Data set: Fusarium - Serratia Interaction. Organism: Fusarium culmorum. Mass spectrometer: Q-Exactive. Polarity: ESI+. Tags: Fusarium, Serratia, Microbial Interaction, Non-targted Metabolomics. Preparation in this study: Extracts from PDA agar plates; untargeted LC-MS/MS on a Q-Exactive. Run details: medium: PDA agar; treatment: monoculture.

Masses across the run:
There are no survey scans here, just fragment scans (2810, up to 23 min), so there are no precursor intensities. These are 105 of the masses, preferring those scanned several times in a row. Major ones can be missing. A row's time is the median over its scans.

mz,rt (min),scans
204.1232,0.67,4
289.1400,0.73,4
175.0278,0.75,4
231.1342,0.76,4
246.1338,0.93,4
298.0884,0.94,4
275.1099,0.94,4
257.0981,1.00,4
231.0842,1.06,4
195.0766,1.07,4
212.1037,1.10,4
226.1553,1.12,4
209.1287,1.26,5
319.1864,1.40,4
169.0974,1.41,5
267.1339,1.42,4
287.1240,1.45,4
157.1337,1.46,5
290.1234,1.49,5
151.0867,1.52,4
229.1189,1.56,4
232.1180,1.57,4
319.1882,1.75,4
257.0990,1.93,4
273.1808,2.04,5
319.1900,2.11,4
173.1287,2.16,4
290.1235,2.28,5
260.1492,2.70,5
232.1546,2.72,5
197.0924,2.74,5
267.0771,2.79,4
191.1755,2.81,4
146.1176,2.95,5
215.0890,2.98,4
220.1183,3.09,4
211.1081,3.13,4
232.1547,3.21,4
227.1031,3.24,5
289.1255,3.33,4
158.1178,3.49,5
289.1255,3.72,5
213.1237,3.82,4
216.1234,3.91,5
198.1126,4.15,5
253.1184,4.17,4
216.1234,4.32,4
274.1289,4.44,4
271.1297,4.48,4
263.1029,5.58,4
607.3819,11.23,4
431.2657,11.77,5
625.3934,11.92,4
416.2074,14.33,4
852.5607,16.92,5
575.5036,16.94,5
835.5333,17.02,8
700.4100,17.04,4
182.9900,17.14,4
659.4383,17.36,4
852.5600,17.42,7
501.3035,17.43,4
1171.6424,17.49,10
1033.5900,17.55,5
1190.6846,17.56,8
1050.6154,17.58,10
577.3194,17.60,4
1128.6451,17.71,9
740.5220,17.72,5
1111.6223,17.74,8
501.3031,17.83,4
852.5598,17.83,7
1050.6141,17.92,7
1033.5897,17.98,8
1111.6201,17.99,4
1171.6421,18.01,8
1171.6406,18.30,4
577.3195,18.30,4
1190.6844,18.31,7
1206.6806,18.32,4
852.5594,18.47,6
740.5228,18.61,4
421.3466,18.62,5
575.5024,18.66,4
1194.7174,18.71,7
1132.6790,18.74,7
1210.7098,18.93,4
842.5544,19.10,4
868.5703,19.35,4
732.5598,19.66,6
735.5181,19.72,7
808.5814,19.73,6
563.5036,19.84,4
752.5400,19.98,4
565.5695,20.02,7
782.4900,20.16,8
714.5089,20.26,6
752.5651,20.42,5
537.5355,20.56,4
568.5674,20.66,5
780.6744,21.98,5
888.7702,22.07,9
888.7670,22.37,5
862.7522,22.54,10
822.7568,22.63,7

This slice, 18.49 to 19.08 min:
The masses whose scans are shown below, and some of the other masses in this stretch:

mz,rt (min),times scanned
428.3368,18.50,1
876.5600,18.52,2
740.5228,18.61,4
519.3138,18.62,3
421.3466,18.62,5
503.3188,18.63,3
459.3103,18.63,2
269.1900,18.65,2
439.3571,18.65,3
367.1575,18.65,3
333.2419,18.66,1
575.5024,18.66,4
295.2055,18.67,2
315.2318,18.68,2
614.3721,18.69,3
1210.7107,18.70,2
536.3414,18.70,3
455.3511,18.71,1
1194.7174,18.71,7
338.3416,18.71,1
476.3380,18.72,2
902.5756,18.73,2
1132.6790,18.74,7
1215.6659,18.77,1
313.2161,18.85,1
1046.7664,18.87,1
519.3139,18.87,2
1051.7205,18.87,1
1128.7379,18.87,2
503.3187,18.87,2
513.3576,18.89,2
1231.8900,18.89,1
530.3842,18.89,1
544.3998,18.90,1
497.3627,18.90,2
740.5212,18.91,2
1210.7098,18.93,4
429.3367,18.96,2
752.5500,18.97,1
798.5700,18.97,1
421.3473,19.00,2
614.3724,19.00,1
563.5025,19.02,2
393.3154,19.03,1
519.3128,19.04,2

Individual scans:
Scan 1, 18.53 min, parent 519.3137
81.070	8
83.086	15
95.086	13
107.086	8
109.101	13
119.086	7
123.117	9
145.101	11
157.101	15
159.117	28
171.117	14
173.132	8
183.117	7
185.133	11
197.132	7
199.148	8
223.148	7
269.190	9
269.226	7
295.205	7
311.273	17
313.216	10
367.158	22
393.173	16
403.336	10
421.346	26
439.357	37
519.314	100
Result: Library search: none. Ranked ion formulas (unconfirmed): C30H47O5S+ 0.80. Assuming C30H47O5S+: assigned product ions: 439.357 C30H47O2+, 421.346 C30H45O+, 393.173 C21H29O5S+, 367.158 C19H27O5S+, 313.216 C21H29O2+, 311.273 C23H35+, 295.205 C21H27O+, 269.226 C20H29+, 269.190 C19H25O+, 223.148 C17H19+, 199.148 C15H19+, 197.132 C15H17+, 185.133 C14H17+, 183.117 C14H15+, 173.132 C13H17+, 171.117 C13H15+, 159.117 C12H15+, 157.101 C12H13+, 145.101 C11H13+, 123.117 C9H15+, 119.086 C9H11+, 109.101 C8H13+, 107.086 C8H11+, 95.086 C7H11+, 83.086 C6H11+, 81.070 C6H9+. Precursor loses SO3 to 439.357.

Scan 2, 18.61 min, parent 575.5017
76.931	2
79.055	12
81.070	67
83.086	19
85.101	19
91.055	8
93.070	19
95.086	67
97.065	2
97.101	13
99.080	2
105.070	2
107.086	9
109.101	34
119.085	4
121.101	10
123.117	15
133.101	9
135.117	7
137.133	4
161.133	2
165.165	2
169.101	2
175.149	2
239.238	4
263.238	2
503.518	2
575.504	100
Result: Tentative composition C37H67O4+. The call may need more than this one scan. Estimated probability 0.70.
Peaks:
  575.504 C37H67O4+ (precursor)
  239.238 C16H31O+
  137.133 C10H17+
  135.117 C10H15+
  133.101 C10H13+
  123.117 C9H15+
  121.101 C9H13+
  119.085 C9H11+
  109.101 C8H13+
  107.086 C8H11+
  97.101 C7H13+
  95.086 C7H11+
  93.070 C7H9+
  91.055 C7H7+
  85.101 C6H13+
  83.086 C6H11+
  81.070 C6H9+
  79.055 C6H7+

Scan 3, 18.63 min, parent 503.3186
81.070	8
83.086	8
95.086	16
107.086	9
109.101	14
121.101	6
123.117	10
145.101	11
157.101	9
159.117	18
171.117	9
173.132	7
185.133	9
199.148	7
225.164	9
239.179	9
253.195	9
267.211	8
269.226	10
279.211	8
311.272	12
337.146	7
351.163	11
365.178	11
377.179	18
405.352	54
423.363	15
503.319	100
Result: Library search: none. Ranked ion formulas (unconfirmed): C30H47O4S+ 0.21. Precursor loses SO3 to 423.363. By mass alone: 173.132 C13H17+, 171.117 C13H15+, 159.117 C12H15+, 157.101 C12H13+, 145.101 C11H13+, 123.117 C9H15+, 121.101 C9H13+, 109.101 C8H13+, 107.086 C8H11+, 95.086 C7H11+, 83.086 C6H11+, 81.070 C6H9+.

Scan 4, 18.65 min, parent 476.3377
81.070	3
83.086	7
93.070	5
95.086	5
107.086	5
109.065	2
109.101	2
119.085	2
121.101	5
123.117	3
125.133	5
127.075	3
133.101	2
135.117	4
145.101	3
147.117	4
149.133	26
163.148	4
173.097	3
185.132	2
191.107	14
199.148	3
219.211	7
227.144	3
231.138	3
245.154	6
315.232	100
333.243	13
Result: Tentative composition C28H46NO5+. Estimated probability 0.89.
Peaks:
  333.243 C21H33O3+ loss of C7H13NO2
  315.232 C21H31O2+ loss of C7H15NO3
  245.154 C16H21O2+
  219.211 C16H27+
  191.107 C12H15O2+
  163.148 C12H19+
  149.133 C11H17+
  147.117 C11H15+
  125.133 C9H17+
  121.101 C9H13+
  107.086 C8H11+
  95.086 C7H11+
  93.070 C7H9+
  83.086 C6H11+

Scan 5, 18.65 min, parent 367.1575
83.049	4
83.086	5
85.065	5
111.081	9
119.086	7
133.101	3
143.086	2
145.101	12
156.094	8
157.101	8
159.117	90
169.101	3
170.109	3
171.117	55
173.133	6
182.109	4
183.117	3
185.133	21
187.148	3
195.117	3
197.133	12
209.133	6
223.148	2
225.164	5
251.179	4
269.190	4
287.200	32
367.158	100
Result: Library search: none. Ranked ion formulas (unconfirmed): C19H27O5S+ 0.63. Assuming C19H27O5S+: assigned product ions: 287.200 C19H27O2+, 269.190 C19H25O+, 225.164 C17H21+, 209.133 C16H17+, 197.133 C15H17+, 185.133 C14H17+, 173.133 C13H17+, 171.117 C13H15+, 159.117 C12H15+, 157.101 C12H13+, 145.101 C11H13+, 119.086 C9H11+, 111.081 C7H11O+, 85.065 C5H9O+, 83.086 C6H11+, 83.049 C5H7O+. Precursor loses SO3 to 287.200.

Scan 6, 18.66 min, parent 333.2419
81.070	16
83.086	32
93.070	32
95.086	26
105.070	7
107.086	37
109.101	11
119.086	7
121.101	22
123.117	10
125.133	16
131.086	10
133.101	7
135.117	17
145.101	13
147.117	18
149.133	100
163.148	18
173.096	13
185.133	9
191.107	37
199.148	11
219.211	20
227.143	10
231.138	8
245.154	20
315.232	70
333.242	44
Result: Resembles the [M+H-H2O]+ spectrum of FA 18:3;O (m/z 277.2162); the precursor differs by +C3H4O. That gives C21H33O3+. Treat the relationship as a lead only.
Peaks:
  333.242 C21H33O3+ (precursor)
  315.232 C21H31O2+ loss of H2O
  231.138 C15H19O2+ loss of C6H14O
  199.148 C15H19+ loss of C6H14O3
  185.133 C14H17+ loss of C7H16O3
  163.148 C12H19+ loss of C9H14O3
  149.133 C11H17+ loss of C10H16O3
  147.117 C11H15+ loss of C10H18O3
  145.101 C11H13+ loss of C10H20O3
  135.117 C10H15+ loss of C11H18O3
  133.101 C10H13+
  131.086 C10H11+
  123.117 C9H15+
  121.101 C9H13+
  119.086 C9H11+
  109.101 C8H13+
  107.086 C8H11+
  105.070 C8H9+
  95.086 C7H11+
  93.070 C7H9+
  83.086 C6H11+
  81.070 C6H9+

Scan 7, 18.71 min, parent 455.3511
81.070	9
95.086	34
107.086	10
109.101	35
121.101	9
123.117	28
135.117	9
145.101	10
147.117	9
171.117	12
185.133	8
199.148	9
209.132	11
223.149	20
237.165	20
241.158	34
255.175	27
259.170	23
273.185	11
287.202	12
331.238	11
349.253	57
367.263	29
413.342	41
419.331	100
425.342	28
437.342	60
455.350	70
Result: Tentative composition C30H47O3+. Estimated probability 0.69.
Peaks:
  455.350 C30H47O3+ (precursor)
  437.342 C30H45O2+ loss of H2O
  425.342 C29H45O2+ loss of CH2O
  419.331 C30H43O+ loss of 2 H2O
  413.342 C28H45O2+ loss of C2H2O
  367.263 C25H35O2+ loss of C5H12O
  287.202 C19H27O2+ loss of C11H20O
  273.185 C18H25O2+ loss of C12H22O
  259.170 C17H23O2+ loss of C13H24O
  255.175 C18H23O+
  241.158 C17H21O+
  237.165 C18H21+
  223.149 C17H19+
  209.132 C16H17+
  199.148 C15H19+
  185.133 C14H17+
  171.117 C13H15+
  147.117 C11H15+
  145.101 C11H13+
  135.117 C10H15+
  123.117 C9H15+
  121.101 C9H13+
  109.101 C8H13+
  107.086 C8H11+
  95.086 C7H11+
  81.070 C6H9+

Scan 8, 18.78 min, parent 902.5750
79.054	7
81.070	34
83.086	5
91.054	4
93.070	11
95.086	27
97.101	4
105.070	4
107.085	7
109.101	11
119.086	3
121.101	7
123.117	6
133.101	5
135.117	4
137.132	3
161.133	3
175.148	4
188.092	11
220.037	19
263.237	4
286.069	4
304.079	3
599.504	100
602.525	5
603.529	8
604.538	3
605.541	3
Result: Likely formula C47H84NO13P ([M+H]+, ion C47H85NO13P+). Estimated probability 0.98.
Possible structures for C47H84NO13P [M+H]+ (probability):
  CCCCCC=CCC=CCCCCCCCC(=O)OCC(COP(=O)(O)OCCNCC1(O)OCC(O)C(O)C1O)OC(=O)CCCCCCCC=CCC=CCCCCC (in silico), p=16%
  something else, p=84%
Peaks:
  599.504 C39H67O4+
  263.237 C18H31O+
  220.037 C7H11NO5P+
  188.092 C8H14NO4+
  133.101 C10H13+
  123.117 C9H15+
  121.101 C9H13+
  109.101 C8H13+
  107.085 C8H11+
  105.070 C8H9+
  97.101 C7H13+
  95.086 C7H11+
  93.070 C7H9+
  91.054 C7H7+
  83.086 C6H11+
  81.070 C6H9+
  79.054 C6H7+

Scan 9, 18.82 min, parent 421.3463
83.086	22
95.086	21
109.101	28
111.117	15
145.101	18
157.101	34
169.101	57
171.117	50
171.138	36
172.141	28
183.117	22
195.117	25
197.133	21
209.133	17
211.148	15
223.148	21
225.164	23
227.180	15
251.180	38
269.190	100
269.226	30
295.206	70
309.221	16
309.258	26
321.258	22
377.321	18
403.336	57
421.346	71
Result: Composition C30H45O+; not identified further. Estimated probability 0.99.
Peaks:
  421.346 C30H45O+ (precursor)
  403.336 C30H43+ loss of H2O
  377.321 C28H41+ loss of C2H4O
  321.258 C24H33+ loss of C6H12O
  309.258 C23H33+ loss of C7H12O
  309.221 C22H29O+ loss of C8H16
  295.206 C21H27O+ loss of C9H18
  269.226 C20H29+ loss of C10H16O
  269.190 C19H25O+ loss of C11H20
  251.180 C19H23+ loss of C11H22O
  227.180 C17H23+ loss of C13H22O
  225.164 C17H21+ loss of C13H24O
  223.148 C17H19+ loss of C13H26O
  211.148 C16H19+
  209.133 C16H17+
  197.133 C15H17+
  195.117 C15H15+
  183.117 C14H15+
  171.117 C13H15+
  169.101 C13H13+
  157.101 C12H13+
  145.101 C11H13+
  111.117 C8H15+
  109.101 C8H13+
  95.086 C7H11+
  83.086 C6H11+

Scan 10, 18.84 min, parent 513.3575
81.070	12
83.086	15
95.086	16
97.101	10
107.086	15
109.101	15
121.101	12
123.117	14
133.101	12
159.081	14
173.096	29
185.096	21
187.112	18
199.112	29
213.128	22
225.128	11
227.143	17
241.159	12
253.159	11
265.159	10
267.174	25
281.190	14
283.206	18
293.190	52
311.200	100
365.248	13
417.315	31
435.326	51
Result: Composition C32H49O5+; not identified further. Estimated probability 0.99.
Peaks:
  435.326 C30H43O2+ loss of C2H6O3
  417.315 C30H41O+
  365.248 C25H33O2+ loss of C7H16O3
  311.200 C21H27O2+
  293.190 C21H25O+
  283.206 C20H27O+
  281.190 C20H25O+
  267.174 C19H23O+
  265.159 C19H21O+
  253.159 C18H21O+
  241.159 C17H21O+
  227.143 C16H19O+
  225.128 C16H17O+
  213.128 C15H17O+
  199.112 C14H15O+
  187.112 C13H15O+
  185.096 C13H13O+
  173.096 C12H13O+
  159.081 C11H11O+
  133.101 C10H13+
  123.117 C9H15+
  121.101 C9H13+
  109.101 C8H13+
  107.086 C8H11+
  97.101 C7H13+
  95.086 C7H11+
  83.086 C6H11+
  81.070 C6H9+

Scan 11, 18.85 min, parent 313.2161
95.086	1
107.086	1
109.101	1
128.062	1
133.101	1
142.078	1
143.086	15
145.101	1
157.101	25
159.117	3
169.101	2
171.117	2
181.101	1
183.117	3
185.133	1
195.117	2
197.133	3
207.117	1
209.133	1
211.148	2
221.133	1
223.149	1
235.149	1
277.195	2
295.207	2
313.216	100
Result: Composition C21H29O2+; not identified further. Estimated probability 0.95.
Peaks:
  313.216 C21H29O2+ (precursor)
  295.207 C21H27O+ loss of H2O
  277.195 C21H25+ loss of 2 H2O
  211.148 C16H19+ loss of C5H10O2
  197.133 C15H17+ loss of C6H12O2
  195.117 C15H15+ loss of C6H14O2
  183.117 C14H15+ loss of C7H14O2
  171.117 C13H15+ loss of C8H14O2
  169.101 C13H13+ loss of C8H16O2
  159.117 C12H15+ loss of C9H14O2
  157.101 C12H13+ loss of C9H16O2
  145.101 C11H13+ loss of C10H16O2
  143.086 C11H11+ loss of C10H18O2
  95.086 C7H11+

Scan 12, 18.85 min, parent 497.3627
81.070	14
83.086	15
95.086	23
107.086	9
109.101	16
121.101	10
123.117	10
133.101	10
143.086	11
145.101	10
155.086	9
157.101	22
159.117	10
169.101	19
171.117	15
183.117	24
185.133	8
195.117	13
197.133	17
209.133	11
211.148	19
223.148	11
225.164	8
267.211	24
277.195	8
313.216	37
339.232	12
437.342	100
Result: Composition C32H49O4+; not identified further. Estimated probability 0.94.
Peaks:
  437.342 C30H45O2+ loss of C2H4O2
  339.232 C23H31O2+ loss of C9H18O2
  313.216 C21H29O2+ loss of C11H20O2
  277.195 C21H25+
  267.211 C20H27+
  225.164 C17H21+
  223.148 C17H19+
  211.148 C16H19+
  209.133 C16H17+
  197.133 C15H17+
  195.117 C15H15+
  185.133 C14H17+
  183.117 C14H15+
  171.117 C13H15+
  169.101 C13H13+
  159.117 C12H15+
  157.101 C12H13+
  155.086 C12H11+
  145.101 C11H13+
  143.086 C11H11+
  133.101 C10H13+
  123.117 C9H15+
  121.101 C9H13+
  109.101 C8H13+
  107.086 C8H11+
  95.086 C7H11+
  83.086 C6H11+
  81.070 C6H9+

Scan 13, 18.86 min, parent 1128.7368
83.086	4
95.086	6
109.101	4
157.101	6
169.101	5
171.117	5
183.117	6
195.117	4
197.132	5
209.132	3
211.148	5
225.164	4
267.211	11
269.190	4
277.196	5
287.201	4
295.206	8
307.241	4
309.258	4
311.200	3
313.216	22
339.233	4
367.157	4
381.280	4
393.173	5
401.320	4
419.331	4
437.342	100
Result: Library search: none. No confident formula. By mass alone: 169.101 C13H13+, 157.101 C12H13+, 95.086 C7H11+.

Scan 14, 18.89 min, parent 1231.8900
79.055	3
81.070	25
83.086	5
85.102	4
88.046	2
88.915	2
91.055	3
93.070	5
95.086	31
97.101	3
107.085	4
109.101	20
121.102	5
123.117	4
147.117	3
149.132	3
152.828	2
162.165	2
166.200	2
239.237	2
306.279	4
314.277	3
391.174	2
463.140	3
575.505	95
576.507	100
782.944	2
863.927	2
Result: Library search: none. No confident formula. By mass alone: 109.101 C8H13+, 95.086 C7H11+, 81.070 C6H9+.

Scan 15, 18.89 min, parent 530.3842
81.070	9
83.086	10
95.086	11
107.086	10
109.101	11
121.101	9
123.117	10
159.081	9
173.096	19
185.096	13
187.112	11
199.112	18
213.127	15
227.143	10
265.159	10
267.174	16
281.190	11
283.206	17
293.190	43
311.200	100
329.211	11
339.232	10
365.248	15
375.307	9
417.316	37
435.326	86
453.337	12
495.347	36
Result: Likely formula C32H48O5 ([M+NH4]+, ion C32H52NO5+). Estimated probability 0.92.
Peaks:
  495.347 C32H47O4+ loss of H2O + NH3
  453.337 C30H45O3+ loss of C2H7NO2
  435.326 C30H43O2+
  417.316 C30H41O+
  339.232 C23H31O2+ loss of C9H21NO3
  329.211 C21H29O3+
  311.200 C21H27O2+
  283.206 C20H27O+
  281.190 C20H25O+
  267.174 C19H23O+
  265.159 C19H21O+
  227.143 C16H19O+
  213.127 C15H17O+
  199.112 C14H15O+
  187.112 C13H15O+
  185.096 C13H13O+
  173.096 C12H13O+
  159.081 C11H11O+
  123.117 C9H15+
  121.101 C9H13+
  109.101 C8H13+
  107.086 C8H11+
  95.086 C7H11+
  83.086 C6H11+
  81.070 C6H9+

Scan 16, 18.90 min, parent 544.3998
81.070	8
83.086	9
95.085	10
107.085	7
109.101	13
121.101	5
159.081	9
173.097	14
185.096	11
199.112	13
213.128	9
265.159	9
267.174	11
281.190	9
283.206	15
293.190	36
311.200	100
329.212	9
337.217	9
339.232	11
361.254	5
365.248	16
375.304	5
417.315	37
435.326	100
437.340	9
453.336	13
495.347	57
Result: Likely formula C33H50O5 ([M+NH4]+, ion C33H54NO5+). Estimated probability 0.95.
Peaks:
  495.347 C32H47O4+
  453.336 C30H45O3+ loss of C3H9NO2
  435.326 C30H43O2+
  417.315 C30H41O+
  339.232 C23H31O2+
  329.212 C21H29O3+
  311.200 C21H27O2+
  293.190 C21H25O+
  283.206 C20H27O+
  281.190 C20H25O+
  267.174 C19H23O+
  265.159 C19H21O+
  213.128 C15H17O+
  199.112 C14H15O+
  185.096 C13H13O+
  173.097 C12H13O+
  159.081 C11H11O+
  121.101 C9H13+
  109.101 C8H13+
  107.085 C8H11+
  95.085 C7H11+
  83.086 C6H11+
  81.070 C6H9+

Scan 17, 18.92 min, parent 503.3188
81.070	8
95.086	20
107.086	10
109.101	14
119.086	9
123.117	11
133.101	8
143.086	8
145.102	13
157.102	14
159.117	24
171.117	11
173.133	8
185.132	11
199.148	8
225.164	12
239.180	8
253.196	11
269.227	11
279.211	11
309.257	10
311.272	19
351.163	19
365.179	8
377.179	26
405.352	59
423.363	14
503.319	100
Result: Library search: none. Ranked ion formulas (unconfirmed): C30H47O4S+ 0.40. Precursor loses SO3 to 423.363. By mass alone: 173.133 C13H17+, 171.117 C13H15+, 159.117 C12H15+, 157.102 C12H13+, 145.102 C11H13+, 143.086 C11H11+, 133.101 C10H13+, 123.117 C9H15+, 119.086 C9H11+, 109.101 C8H13+, 107.086 C8H11+, 95.086 C7H11+, 81.070 C6H9+.

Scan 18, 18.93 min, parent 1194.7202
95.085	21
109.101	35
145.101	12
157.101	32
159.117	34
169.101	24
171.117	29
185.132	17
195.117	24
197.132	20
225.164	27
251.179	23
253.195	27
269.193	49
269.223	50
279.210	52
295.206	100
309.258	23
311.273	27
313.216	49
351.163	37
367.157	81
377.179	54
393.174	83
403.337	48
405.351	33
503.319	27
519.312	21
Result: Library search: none. No confident formula. By mass alone: 171.117 C13H15+, 169.101 C13H13+, 159.117 C12H15+, 157.101 C12H13+, 145.101 C11H13+, 109.101 C8H13+, 95.085 C7H11+.

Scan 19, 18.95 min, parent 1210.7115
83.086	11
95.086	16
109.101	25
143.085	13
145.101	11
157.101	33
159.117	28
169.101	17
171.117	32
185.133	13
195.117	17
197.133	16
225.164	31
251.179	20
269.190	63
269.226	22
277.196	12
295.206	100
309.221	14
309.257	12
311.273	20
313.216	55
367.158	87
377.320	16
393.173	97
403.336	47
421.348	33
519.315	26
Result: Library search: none. No confident formula. By mass alone: 171.117 C13H15+, 169.101 C13H13+, 159.117 C12H15+, 157.101 C12H13+, 145.101 C11H13+, 143.085 C11H11+, 109.101 C8H13+, 95.086 C7H11+, 83.086 C6H11+.

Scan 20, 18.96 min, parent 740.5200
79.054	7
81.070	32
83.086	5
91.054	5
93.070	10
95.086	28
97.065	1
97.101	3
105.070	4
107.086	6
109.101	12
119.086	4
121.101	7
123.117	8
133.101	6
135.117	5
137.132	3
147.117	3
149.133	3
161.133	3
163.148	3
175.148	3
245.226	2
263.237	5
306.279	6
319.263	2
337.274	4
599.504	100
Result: [M+H]+ of PE 36:4, C41H74NO8P (rule-based lipid annotation).
Peaks:
  599.504 C39H67O4+ loss of C2H8NO4P
  337.274 C21H37O3+
  306.279 C20H36NO+
  263.237 C18H31O+
  135.117 C10H15+
  133.101 C10H13+
  123.117 C9H15+
  121.101 C9H13+
  109.101 C8H13+
  107.086 C8H11+
  95.086 C7H11+
  93.070 C7H9+
  91.054 C7H7+
  83.086 C6H11+
  81.070 C6H9+
  79.054 C6H7+

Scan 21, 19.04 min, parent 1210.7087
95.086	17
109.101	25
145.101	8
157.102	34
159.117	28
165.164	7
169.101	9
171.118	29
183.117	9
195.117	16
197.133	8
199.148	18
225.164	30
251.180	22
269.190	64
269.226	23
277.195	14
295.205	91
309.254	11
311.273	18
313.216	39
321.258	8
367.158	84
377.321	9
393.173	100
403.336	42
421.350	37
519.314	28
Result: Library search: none. No confident formula. By mass alone: 171.118 C13H15+, 169.101 C13H13+, 165.164 C12H21+, 159.117 C12H15+, 157.102 C12H13+, 145.101 C11H13+, 109.101 C8H13+, 95.086 C7H11+.

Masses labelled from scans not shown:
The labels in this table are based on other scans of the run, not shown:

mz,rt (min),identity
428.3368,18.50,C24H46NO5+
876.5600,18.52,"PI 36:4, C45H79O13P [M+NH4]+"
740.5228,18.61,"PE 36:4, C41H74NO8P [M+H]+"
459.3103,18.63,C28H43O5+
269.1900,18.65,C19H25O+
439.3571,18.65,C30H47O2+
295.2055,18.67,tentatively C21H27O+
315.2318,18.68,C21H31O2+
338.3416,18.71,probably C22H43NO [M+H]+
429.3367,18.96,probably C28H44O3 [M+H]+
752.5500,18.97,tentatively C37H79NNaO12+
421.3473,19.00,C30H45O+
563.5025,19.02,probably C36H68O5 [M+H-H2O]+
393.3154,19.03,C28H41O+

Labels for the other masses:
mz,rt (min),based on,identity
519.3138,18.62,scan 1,not assigned
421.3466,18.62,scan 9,C30H45O+
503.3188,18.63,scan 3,not assigned
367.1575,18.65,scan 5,not assigned
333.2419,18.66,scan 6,C21H33O3+
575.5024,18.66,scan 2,tentatively C37H67O4+
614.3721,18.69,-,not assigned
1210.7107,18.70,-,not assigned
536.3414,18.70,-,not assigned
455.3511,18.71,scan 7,tentatively C30H47O3+
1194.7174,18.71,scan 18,not assigned
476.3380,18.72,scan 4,tentatively C28H46NO5+
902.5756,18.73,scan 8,probably C47H84NO13P [M+H]+
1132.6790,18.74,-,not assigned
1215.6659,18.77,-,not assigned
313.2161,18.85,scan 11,C21H29O2+
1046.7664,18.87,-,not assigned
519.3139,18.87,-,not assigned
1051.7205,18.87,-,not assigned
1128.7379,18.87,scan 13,not assigned
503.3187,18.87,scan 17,not assigned
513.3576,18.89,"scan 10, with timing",probably [M+H]+ of the molecule that gives 530.3842 (C32H48O5)
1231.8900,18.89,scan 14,not assigned
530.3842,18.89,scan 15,probably C32H48O5 [M+NH4]+
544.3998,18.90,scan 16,probably C33H50O5 [M+NH4]+
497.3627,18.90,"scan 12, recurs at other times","C32H49O4+ (perhaps background, or a peak's tail)"
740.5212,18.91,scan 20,"PE 36:4, C41H74NO8P [M+H]+"
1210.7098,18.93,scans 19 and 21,not assigned
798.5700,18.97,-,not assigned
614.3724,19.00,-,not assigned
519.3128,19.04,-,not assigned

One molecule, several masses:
- At 18.89 min, 2 masses probably come from one molecule, C32H48O5: 530.3842 [M+NH4]+ and 513.3576 [M+H]+.